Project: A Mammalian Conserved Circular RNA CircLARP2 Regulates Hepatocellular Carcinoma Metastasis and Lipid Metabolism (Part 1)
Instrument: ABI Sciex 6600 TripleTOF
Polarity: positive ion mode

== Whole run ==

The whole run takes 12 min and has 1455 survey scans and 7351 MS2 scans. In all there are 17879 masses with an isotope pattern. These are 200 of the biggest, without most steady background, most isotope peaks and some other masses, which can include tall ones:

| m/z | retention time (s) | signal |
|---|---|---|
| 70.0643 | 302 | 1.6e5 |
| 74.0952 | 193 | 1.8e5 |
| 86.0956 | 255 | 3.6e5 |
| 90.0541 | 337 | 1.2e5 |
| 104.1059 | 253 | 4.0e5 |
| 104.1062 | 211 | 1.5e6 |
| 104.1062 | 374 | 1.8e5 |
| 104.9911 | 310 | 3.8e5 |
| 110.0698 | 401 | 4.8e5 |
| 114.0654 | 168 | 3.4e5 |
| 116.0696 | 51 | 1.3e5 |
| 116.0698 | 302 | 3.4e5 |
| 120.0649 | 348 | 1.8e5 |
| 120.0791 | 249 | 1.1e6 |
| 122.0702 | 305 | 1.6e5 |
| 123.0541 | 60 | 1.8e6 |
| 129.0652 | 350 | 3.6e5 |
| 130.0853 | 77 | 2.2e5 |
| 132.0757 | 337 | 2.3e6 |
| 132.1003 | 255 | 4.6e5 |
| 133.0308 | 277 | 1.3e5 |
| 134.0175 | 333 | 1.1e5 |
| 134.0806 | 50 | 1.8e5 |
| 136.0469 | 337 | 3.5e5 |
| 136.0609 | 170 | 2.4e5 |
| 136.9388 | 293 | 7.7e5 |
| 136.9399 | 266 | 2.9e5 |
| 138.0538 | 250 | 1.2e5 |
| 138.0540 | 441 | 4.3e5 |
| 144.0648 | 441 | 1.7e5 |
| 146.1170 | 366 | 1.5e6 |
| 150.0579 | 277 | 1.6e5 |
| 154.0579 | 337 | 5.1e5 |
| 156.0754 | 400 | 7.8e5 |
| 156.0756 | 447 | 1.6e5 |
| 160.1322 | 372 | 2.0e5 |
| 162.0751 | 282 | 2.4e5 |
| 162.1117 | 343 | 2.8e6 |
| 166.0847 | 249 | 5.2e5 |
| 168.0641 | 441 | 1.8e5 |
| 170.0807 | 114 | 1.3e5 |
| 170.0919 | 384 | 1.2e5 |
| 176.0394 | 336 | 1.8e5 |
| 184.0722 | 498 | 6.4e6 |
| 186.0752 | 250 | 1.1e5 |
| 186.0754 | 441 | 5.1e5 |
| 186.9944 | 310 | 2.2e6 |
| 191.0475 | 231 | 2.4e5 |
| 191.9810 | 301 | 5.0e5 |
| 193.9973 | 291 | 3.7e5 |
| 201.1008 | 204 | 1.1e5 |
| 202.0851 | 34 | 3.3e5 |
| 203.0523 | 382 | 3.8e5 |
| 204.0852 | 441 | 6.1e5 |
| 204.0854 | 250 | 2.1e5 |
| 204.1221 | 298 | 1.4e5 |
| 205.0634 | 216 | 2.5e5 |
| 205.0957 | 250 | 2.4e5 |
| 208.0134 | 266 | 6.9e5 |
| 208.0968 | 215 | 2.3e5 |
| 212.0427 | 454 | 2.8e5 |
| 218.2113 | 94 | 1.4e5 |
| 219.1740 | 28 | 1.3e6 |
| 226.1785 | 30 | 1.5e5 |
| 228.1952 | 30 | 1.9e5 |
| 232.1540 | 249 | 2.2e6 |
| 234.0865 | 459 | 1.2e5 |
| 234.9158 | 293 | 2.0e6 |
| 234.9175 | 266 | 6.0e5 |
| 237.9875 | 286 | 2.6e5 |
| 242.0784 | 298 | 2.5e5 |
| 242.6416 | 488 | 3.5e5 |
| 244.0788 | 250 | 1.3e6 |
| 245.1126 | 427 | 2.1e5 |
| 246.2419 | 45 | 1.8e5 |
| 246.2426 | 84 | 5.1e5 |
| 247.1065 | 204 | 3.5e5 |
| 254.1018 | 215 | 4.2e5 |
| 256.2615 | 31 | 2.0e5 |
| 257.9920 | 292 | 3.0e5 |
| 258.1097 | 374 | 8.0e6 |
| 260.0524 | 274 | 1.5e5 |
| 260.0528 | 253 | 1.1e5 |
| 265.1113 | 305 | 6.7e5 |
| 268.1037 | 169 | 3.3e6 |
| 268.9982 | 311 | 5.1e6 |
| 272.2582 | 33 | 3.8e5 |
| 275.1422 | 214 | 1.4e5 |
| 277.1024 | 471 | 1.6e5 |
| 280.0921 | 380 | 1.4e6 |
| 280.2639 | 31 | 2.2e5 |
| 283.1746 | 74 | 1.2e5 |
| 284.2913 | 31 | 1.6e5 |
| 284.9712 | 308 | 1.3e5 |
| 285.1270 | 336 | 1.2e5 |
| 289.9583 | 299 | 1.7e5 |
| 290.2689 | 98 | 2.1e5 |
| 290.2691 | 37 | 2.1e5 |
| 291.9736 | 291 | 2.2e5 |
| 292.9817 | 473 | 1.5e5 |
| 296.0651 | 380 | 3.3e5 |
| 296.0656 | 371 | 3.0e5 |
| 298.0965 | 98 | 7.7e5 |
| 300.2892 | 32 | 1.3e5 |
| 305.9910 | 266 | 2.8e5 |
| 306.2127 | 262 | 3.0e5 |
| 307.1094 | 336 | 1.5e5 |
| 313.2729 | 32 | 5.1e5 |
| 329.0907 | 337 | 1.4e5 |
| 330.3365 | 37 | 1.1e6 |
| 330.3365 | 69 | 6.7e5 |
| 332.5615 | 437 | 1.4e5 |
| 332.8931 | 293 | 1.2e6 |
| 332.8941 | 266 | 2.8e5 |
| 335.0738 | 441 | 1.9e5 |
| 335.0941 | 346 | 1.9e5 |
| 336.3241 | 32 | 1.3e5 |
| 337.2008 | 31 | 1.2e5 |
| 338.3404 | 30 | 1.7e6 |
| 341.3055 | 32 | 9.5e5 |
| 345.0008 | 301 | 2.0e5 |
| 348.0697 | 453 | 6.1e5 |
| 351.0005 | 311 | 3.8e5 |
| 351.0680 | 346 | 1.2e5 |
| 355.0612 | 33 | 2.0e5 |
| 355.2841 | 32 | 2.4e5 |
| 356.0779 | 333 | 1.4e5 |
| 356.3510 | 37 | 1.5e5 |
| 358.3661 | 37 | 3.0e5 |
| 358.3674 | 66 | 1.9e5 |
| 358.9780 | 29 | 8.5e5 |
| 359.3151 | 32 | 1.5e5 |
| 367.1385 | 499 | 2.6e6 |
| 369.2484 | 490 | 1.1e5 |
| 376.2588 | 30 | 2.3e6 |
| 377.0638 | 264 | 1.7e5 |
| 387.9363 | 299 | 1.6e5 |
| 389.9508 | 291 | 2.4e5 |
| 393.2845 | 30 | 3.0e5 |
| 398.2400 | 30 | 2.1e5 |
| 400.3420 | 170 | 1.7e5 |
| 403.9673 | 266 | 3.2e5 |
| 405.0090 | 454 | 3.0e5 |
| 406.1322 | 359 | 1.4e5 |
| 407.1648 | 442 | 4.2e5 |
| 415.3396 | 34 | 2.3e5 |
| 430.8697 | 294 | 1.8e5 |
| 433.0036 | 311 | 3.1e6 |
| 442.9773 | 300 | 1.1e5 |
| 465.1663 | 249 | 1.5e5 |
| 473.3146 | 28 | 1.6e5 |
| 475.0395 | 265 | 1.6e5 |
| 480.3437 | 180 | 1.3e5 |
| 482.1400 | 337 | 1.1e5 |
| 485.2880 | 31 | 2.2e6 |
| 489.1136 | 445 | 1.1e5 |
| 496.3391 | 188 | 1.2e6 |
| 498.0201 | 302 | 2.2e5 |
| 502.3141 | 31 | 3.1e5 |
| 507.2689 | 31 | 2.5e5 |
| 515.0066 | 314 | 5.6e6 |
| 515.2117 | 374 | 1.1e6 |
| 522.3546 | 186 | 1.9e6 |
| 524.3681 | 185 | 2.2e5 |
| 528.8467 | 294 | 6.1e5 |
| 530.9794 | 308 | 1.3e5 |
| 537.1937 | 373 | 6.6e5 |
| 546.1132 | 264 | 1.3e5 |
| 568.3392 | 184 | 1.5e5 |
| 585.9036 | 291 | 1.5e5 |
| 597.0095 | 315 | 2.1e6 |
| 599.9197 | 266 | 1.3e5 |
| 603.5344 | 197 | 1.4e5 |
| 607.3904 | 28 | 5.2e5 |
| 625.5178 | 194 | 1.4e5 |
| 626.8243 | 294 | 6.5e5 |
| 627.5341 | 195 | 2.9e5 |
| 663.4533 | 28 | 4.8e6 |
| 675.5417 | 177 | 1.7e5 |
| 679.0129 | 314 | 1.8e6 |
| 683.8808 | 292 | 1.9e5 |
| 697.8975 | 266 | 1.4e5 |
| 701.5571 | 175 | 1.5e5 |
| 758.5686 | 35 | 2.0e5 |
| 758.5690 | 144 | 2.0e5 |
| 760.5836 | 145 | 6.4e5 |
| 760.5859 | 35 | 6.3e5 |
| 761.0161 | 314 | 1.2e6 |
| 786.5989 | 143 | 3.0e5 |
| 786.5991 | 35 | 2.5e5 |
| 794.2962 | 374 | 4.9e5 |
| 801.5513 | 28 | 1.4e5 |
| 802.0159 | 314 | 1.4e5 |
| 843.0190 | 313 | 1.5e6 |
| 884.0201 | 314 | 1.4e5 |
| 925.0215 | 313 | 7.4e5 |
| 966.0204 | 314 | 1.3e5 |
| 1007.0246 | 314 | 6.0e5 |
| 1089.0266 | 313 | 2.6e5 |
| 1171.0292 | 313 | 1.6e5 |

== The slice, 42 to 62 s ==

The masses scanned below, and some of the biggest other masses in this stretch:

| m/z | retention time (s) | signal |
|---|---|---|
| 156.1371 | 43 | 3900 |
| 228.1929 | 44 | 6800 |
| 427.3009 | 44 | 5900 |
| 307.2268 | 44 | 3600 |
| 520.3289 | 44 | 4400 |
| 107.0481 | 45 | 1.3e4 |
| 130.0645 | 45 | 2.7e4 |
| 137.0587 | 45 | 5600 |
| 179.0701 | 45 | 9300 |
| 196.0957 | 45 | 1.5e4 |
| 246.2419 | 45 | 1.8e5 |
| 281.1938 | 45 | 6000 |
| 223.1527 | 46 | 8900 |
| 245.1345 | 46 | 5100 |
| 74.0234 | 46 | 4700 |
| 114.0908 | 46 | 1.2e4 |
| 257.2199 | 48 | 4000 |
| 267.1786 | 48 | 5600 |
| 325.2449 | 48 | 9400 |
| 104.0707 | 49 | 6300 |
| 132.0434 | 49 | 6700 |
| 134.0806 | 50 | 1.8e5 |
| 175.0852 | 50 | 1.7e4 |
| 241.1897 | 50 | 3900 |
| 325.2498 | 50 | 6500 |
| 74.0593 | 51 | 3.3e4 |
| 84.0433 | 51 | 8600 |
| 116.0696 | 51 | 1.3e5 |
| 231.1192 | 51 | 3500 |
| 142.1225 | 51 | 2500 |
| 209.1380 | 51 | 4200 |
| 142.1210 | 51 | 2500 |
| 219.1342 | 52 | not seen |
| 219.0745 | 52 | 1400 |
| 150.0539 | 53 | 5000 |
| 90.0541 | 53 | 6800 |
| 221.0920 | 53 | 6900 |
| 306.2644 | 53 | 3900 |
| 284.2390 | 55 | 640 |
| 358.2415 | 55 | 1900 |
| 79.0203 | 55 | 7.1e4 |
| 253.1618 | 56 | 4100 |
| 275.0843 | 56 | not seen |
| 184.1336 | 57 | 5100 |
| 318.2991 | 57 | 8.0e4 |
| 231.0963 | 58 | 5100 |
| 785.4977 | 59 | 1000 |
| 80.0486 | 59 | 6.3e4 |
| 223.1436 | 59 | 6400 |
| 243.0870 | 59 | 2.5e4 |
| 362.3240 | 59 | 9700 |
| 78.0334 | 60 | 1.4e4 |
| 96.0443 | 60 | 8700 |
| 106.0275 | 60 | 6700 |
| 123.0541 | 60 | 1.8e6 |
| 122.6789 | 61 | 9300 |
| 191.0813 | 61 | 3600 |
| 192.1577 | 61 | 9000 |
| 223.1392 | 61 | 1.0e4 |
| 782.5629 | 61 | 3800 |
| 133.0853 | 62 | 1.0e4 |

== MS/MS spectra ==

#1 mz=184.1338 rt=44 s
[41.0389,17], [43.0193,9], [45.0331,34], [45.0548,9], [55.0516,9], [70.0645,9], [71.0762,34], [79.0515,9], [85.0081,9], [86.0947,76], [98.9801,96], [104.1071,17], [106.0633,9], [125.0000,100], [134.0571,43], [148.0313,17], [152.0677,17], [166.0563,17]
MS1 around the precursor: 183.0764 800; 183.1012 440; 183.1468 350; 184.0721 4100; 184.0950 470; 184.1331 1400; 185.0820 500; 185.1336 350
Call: Likely formula C10H18NO2 ([M]+, ion C10H18NO2+). Some main peaks are unassigned, so the spectrum may be mixed. The spectrum may be mixed.

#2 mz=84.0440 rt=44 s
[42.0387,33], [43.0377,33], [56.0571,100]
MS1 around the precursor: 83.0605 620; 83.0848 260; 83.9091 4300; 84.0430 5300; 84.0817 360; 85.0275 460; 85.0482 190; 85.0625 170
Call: The ion is C4H6NO+. A better scan would help confirm this. Some main peaks are unassigned, so the spectrum may be mixed.

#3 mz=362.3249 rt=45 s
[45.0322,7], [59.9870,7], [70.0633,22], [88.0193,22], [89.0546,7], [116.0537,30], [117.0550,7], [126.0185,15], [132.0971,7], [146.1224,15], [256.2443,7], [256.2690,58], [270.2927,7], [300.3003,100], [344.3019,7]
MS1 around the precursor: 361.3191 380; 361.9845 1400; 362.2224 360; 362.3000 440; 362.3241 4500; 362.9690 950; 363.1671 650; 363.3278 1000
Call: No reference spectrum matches. No confident formula. Small ions: 126.0185 C5H4NO3+, 45.0322 C2H5O+.

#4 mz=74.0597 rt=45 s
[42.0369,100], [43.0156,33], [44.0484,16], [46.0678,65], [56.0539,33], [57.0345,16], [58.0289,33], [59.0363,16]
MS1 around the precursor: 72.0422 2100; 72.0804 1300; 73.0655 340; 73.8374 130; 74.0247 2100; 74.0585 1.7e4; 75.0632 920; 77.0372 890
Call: The ion is C3H8NO+. A better scan would help confirm this. Some main peaks are unassigned, so the spectrum may be mixed.

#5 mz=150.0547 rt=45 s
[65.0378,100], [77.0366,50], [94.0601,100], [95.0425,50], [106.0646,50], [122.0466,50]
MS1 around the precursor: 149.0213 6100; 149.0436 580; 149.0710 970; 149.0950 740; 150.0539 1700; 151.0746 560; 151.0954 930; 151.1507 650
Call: The ion is C8H8NO2+. Some main peaks are unassigned, so the spectrum may be mixed.

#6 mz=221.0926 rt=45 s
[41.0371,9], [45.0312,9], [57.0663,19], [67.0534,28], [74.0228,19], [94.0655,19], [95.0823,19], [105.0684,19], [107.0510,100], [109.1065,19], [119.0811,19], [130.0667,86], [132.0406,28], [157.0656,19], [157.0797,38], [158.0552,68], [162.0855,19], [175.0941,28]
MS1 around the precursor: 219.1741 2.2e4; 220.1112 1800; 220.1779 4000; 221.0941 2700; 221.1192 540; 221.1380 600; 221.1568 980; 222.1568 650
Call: The ion is C11H13N2O3+. A better scan would help confirm this. Some main peaks are unassigned, so the spectrum may be mixed. The spectrum may be mixed.

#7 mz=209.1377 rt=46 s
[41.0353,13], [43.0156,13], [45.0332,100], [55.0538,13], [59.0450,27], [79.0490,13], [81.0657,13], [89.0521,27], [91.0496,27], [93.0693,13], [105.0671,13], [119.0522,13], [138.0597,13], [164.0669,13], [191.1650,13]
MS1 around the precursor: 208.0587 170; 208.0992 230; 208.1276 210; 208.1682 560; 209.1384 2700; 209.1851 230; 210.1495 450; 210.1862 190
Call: Tentatively COCCOCCOCCOCCO (C9H20O5, [M+H]+). Some main peaks are unassigned, so the spectrum may be mixed.

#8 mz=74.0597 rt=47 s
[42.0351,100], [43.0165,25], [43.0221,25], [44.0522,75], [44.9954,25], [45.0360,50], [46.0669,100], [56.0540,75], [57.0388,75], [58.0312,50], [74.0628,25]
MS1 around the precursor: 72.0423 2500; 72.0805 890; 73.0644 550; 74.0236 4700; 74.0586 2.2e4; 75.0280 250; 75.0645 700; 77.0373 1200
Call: Likely formula C3H7NO ([M+H]+, ion C3H8NO+).

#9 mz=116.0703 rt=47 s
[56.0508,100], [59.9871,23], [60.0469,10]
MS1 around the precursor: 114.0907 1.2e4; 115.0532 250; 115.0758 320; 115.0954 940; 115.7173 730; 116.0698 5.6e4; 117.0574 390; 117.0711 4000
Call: Likely formula C5H9NO2 ([M+H]+, ion C5H10NO2+).
Peak formulas, by exact mass: m/z 56.0508 C3H6N+ (loss of C2H4O2)

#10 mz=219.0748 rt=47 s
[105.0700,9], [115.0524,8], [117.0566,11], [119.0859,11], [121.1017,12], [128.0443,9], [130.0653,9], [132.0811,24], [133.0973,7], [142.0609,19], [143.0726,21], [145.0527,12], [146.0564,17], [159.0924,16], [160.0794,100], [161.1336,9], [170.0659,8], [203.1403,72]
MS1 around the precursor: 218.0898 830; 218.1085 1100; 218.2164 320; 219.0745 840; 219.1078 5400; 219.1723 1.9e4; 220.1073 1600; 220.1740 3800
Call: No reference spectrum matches. No confident formula. Small ions: 132.0811 C9H10N+, 130.0653 C9H8N+, 119.0859 C9H11+, 105.0700 C8H9+. The spectrum may be mixed.

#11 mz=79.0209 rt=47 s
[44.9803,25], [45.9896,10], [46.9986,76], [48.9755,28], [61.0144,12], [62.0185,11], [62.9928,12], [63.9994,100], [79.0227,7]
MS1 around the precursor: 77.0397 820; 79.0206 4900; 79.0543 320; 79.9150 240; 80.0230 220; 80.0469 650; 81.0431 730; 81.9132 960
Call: Ion formula probably C2H7OS+. A better scan would help confirm this. Some main peaks are unassigned, so the spectrum may be mixed.

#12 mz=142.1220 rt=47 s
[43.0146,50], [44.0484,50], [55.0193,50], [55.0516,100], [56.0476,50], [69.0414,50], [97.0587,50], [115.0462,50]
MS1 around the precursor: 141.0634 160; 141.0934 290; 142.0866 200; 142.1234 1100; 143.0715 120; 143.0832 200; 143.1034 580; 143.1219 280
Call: Likely formula C8H15NO ([M+H]+, ion C8H16NO+). Some main peaks are unassigned, so the spectrum may be mixed.

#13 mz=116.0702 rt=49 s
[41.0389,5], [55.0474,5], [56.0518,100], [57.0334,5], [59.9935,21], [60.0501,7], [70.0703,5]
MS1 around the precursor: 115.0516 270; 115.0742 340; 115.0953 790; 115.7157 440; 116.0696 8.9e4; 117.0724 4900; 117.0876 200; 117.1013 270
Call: The ion is C5H10NO2+. This ion alone may not settle the call. Some main peaks are unassigned, so the spectrum may be mixed.

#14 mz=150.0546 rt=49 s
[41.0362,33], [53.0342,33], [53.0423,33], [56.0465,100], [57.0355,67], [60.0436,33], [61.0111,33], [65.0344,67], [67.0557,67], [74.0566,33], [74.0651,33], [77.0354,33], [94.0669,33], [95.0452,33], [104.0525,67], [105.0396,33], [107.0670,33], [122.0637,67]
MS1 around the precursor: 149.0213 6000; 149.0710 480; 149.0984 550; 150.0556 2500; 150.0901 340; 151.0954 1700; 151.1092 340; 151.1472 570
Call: Ion formula probably C8H8NO2+. Some main peaks are unassigned, so the spectrum may be mixed.

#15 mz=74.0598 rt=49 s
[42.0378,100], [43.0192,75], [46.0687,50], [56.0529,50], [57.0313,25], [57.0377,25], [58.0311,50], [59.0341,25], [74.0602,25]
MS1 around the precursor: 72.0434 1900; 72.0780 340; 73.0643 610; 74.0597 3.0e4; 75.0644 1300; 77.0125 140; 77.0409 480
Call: The ion is C3H8NO+.

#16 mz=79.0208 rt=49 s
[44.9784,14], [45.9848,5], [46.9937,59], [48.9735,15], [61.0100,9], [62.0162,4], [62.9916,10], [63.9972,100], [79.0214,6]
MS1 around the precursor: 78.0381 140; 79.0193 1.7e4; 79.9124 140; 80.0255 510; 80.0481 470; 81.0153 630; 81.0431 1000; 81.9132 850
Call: The ion is C2H7OS+. Likely class: Sulfoxides.
Peak formulas, by exact mass: m/z 79.0214 C2H7OS+ (precursor); m/z 61.0100 C2H5S+ (loss of H2O); m/z 48.9735 HOS+ (loss of C2H6); m/z 46.9937 CH3S+ (loss of CH4O); m/z 44.9784 CHS+

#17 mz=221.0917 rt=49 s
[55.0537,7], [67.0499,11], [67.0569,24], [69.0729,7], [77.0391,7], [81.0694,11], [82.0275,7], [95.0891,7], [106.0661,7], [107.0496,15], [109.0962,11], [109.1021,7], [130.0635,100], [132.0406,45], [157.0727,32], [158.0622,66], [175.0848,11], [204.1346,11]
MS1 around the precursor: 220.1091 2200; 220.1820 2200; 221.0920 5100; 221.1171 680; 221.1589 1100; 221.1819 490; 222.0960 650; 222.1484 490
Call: Ion formula probably C11H13N2O3+. This spectrum alone may not be enough to confirm it.
Peak formulas, by exact mass: m/z 175.0848 C10H11N2O+ (loss of CH2O2); m/z 130.0635 C9H8N+ (loss of C2H5NO3); m/z 109.1021 C8H13+; m/z 107.0496 C7H7O+; m/z 106.0661 C7H8N+; m/z 82.0275 C4H4NO+; m/z 81.0694 C6H9+; m/z 77.0391 C6H5+; m/z 55.0537 C4H7+
Possible structures for C11H12N2O3 [M+H]+ (probability): Oxindolylalanine, NC(CC1C(=O)Nc2ccccc21)C(=O)O, p=0.30; O=C(O)C1CC2c3ccccc3NOC2N1, p=0.05; none of these, p=0.65

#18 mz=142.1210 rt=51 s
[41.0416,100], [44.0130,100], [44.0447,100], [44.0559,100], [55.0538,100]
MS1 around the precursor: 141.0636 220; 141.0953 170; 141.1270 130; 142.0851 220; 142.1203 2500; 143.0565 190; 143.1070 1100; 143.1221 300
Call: The ion is C8H16NO+. A better scan would help confirm this. Some main peaks are unassigned, so the spectrum may be mixed.

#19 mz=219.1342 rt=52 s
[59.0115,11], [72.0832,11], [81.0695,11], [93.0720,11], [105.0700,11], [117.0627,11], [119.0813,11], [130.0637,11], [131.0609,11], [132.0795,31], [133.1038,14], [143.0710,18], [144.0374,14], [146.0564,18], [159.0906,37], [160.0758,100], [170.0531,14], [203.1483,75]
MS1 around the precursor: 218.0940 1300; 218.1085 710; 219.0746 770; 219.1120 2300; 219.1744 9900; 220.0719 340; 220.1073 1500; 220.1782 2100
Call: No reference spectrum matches. No confident formula. Small ions: 59.0115 C2H3O2+.

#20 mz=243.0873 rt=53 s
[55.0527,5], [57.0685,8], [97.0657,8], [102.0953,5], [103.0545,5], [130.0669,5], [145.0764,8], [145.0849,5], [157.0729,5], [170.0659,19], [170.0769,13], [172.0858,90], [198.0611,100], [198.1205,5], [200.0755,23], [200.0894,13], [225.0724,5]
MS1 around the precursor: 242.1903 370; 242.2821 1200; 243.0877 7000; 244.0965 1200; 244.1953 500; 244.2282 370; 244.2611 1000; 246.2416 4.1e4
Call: Ion formula probably C12H11N4O2+. A better scan would help confirm this. Some main peaks are unassigned, so the spectrum may be mixed.

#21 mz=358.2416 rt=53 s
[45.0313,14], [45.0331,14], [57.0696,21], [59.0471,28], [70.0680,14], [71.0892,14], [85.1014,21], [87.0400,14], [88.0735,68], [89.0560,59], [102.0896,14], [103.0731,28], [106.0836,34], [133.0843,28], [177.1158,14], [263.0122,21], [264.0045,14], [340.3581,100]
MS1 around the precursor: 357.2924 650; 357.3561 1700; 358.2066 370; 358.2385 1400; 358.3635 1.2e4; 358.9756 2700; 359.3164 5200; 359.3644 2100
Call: Ion formula probably C15H36NO8+. The spectrum may be mixed.

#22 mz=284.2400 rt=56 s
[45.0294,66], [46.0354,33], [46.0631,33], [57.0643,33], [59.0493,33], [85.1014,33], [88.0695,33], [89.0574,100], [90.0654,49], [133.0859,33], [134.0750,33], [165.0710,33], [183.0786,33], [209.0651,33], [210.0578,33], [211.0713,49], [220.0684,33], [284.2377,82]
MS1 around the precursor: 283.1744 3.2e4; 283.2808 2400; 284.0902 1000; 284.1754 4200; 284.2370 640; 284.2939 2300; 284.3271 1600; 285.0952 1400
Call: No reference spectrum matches. No confident formula. Small ions: 85.1014 C6H13+, 59.0493 C3H7O+. The spectrum may be mixed.

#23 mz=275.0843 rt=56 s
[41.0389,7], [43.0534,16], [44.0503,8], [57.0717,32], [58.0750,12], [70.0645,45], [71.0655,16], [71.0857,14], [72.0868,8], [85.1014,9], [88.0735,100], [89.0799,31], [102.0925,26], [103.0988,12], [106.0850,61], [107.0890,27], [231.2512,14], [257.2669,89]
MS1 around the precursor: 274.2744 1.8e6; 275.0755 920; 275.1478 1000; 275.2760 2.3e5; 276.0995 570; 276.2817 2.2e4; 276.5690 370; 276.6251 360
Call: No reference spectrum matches. No confident formula. Small ions: 106.0850 C4H12NO2+, 102.0925 C5H12NO+, 71.0857 C5H11+, 70.0645 C4H8N+, 44.0503 C2H6N+, 43.0534 C3H7+, 41.0389 C3H5+. Commonly read as 70.0645 (proline immonium), though other structures fit.

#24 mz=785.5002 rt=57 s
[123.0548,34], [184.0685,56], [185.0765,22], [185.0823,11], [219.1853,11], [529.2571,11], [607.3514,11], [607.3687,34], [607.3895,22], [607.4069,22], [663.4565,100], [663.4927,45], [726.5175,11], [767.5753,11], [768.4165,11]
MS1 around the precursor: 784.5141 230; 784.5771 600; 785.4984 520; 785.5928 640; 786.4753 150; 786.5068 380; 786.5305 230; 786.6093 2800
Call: Ion formula probably C50H65N4O4+. This spectrum alone may not be enough to confirm it. The spectrum may be mixed.
Peak formulas, by exact mass: m/z 607.4069 C44H51N2+; m/z 607.3687 C43H47N2O+; m/z 529.2571 C34H33N4O2+; m/z 219.1853 C14H23N2+; m/z 185.0823 C10H9N4+; m/z 123.0548 C6H7N2O+
Possible structures for C50H64N4O4 [M+H]+ (probability): CCCC1=C(C)c2cc3nc(cc4[nH]c(c5c6[nH]c(cc1n2)c(CC)c6C(O)=C5)C(CCC(=O)OCC=C(C)CCC=C(C)CCC=C(C)C)C4C)C(C)=C3C(C)O, p=0.14; CCC1=C(C)c2cc3[nH]c(c(C)c4nc(c5c6[nH]c(cc1n2)c(CC)c6C(=O)C5)C(CCC(=O)OCC=C(C)CCC=C(C)CCC=C(C)C)C4C)c(C)c3C(C)O, p=0.13; CC(C)=CCCC(C)=CCCC(C)=CCOC(=O)CCC1c2nc(cc3[nH]c(cc4nc(cc5[nH]c6c2CC(=O)c6c5C)C(CC(C)C)=C4C)c(C(C)O)c3C)C1C, p=0.04; none of these, p=0.69

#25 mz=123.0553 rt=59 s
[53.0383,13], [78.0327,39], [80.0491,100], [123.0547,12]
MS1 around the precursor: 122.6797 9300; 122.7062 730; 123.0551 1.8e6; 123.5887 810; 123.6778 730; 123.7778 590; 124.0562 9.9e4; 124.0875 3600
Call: Level 2: Nicotinamide | C6H6N2O | [M+H]+ | c1ccncc1C(=N)O.
Peak formulas, by exact mass: m/z 123.0547 C6H7N2O+ (precursor); m/z 80.0491 C5H6N+ (loss of HNCO); m/z 78.0327 C5H4N+ (loss of CH3NO); m/z 53.0383 C4H5+ (loss of C2H2N2O)

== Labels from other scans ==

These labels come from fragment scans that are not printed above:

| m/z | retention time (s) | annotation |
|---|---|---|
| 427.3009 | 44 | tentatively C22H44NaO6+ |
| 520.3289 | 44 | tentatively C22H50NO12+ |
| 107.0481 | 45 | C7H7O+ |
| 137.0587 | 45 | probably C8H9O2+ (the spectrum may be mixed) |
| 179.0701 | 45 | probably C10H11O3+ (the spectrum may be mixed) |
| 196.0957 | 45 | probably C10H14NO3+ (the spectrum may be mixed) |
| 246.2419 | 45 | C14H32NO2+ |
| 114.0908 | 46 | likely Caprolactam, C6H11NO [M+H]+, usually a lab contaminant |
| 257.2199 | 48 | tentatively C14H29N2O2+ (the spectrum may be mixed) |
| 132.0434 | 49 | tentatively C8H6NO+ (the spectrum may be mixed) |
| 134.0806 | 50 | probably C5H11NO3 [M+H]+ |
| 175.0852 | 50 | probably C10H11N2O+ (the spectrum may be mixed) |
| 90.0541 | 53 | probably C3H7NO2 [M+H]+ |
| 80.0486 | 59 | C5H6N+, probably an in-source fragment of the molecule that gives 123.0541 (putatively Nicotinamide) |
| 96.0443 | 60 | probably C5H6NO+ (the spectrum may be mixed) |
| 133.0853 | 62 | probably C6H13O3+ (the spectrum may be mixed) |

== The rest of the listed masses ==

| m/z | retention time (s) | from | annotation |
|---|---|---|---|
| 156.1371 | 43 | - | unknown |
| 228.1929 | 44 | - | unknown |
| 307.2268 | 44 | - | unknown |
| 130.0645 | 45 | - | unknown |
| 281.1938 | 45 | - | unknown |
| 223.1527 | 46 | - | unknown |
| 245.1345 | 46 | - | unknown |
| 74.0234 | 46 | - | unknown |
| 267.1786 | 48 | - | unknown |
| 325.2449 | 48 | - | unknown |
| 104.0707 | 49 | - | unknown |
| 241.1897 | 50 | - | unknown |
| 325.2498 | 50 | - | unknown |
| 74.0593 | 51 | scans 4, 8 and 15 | probably C3H7NO [M+H]+ |
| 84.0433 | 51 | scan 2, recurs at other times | probably C4H6NO+ (the spectrum may be mixed) (perhaps background, or a peak's tail) |
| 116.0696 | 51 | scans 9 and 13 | probably C5H9NO2 [M+H]+ |
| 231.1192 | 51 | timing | probably [M+Na]+ of the molecule that gives 209.1380 (tentatively COCCOCCOCCOCCO), usually a lab contaminant |
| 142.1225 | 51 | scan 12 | probably C8H15NO [M+H]+ (the spectrum may be mixed) |
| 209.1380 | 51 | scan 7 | tentatively COCCOCCOCCOCCO, C9H20O5 [M+H]+ (the spectrum may be mixed), usually a lab contaminant |
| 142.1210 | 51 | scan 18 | probably C8H16NO+ (the spectrum may be mixed) |
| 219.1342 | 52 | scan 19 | unknown |
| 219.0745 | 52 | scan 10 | unknown |
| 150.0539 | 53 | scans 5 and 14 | probably C8H8NO2+ (the spectrum may be mixed) |
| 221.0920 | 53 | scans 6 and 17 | probably C11H13N2O3+ (the spectrum may be mixed) |
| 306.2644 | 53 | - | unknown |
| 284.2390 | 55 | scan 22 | unknown |
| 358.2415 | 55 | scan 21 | tentatively C15H36NO8+ (the spectrum may be mixed) |
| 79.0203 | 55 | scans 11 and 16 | tentatively C2H7OS+ (the spectrum may be mixed) |
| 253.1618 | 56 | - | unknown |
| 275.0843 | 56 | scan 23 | unknown |
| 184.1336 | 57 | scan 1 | probably C10H18NO2 [M]+ (the spectrum may be mixed) |
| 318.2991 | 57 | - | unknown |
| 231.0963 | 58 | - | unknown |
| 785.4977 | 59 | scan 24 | tentatively C50H65N4O4+ (the spectrum may be mixed) |
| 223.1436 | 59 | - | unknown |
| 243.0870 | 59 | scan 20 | tentatively C12H11N4O2+ (the spectrum may be mixed) |
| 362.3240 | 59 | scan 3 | unknown |
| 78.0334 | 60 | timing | probably an in-source fragment of the molecule that gives 123.0541 (putatively Nicotinamide) |
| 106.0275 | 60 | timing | probably [M+H-NH3]+ of the molecule that gives 123.0541 (putatively Nicotinamide) |
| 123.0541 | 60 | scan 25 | putatively Nicotinamide, C6H6N2O [M+H]+ |
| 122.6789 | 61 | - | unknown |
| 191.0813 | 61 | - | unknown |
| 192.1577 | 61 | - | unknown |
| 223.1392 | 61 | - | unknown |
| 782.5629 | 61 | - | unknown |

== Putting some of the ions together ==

- At 51 s, 2 masses probably come from one molecule, tentatively COCCOCCOCCOCCO (C9H20O5), usually a lab contaminant: 209.1380 [M+H]+ and 231.1192 [M+Na]+.
- At 60 s, 4 masses probably come from one molecule, putatively Nicotinamide (C6H6N2O): 123.0541 [M+H]+, 106.0275 [M+H-NH3]+, 78.0334 fragment and 80.0486 fragment.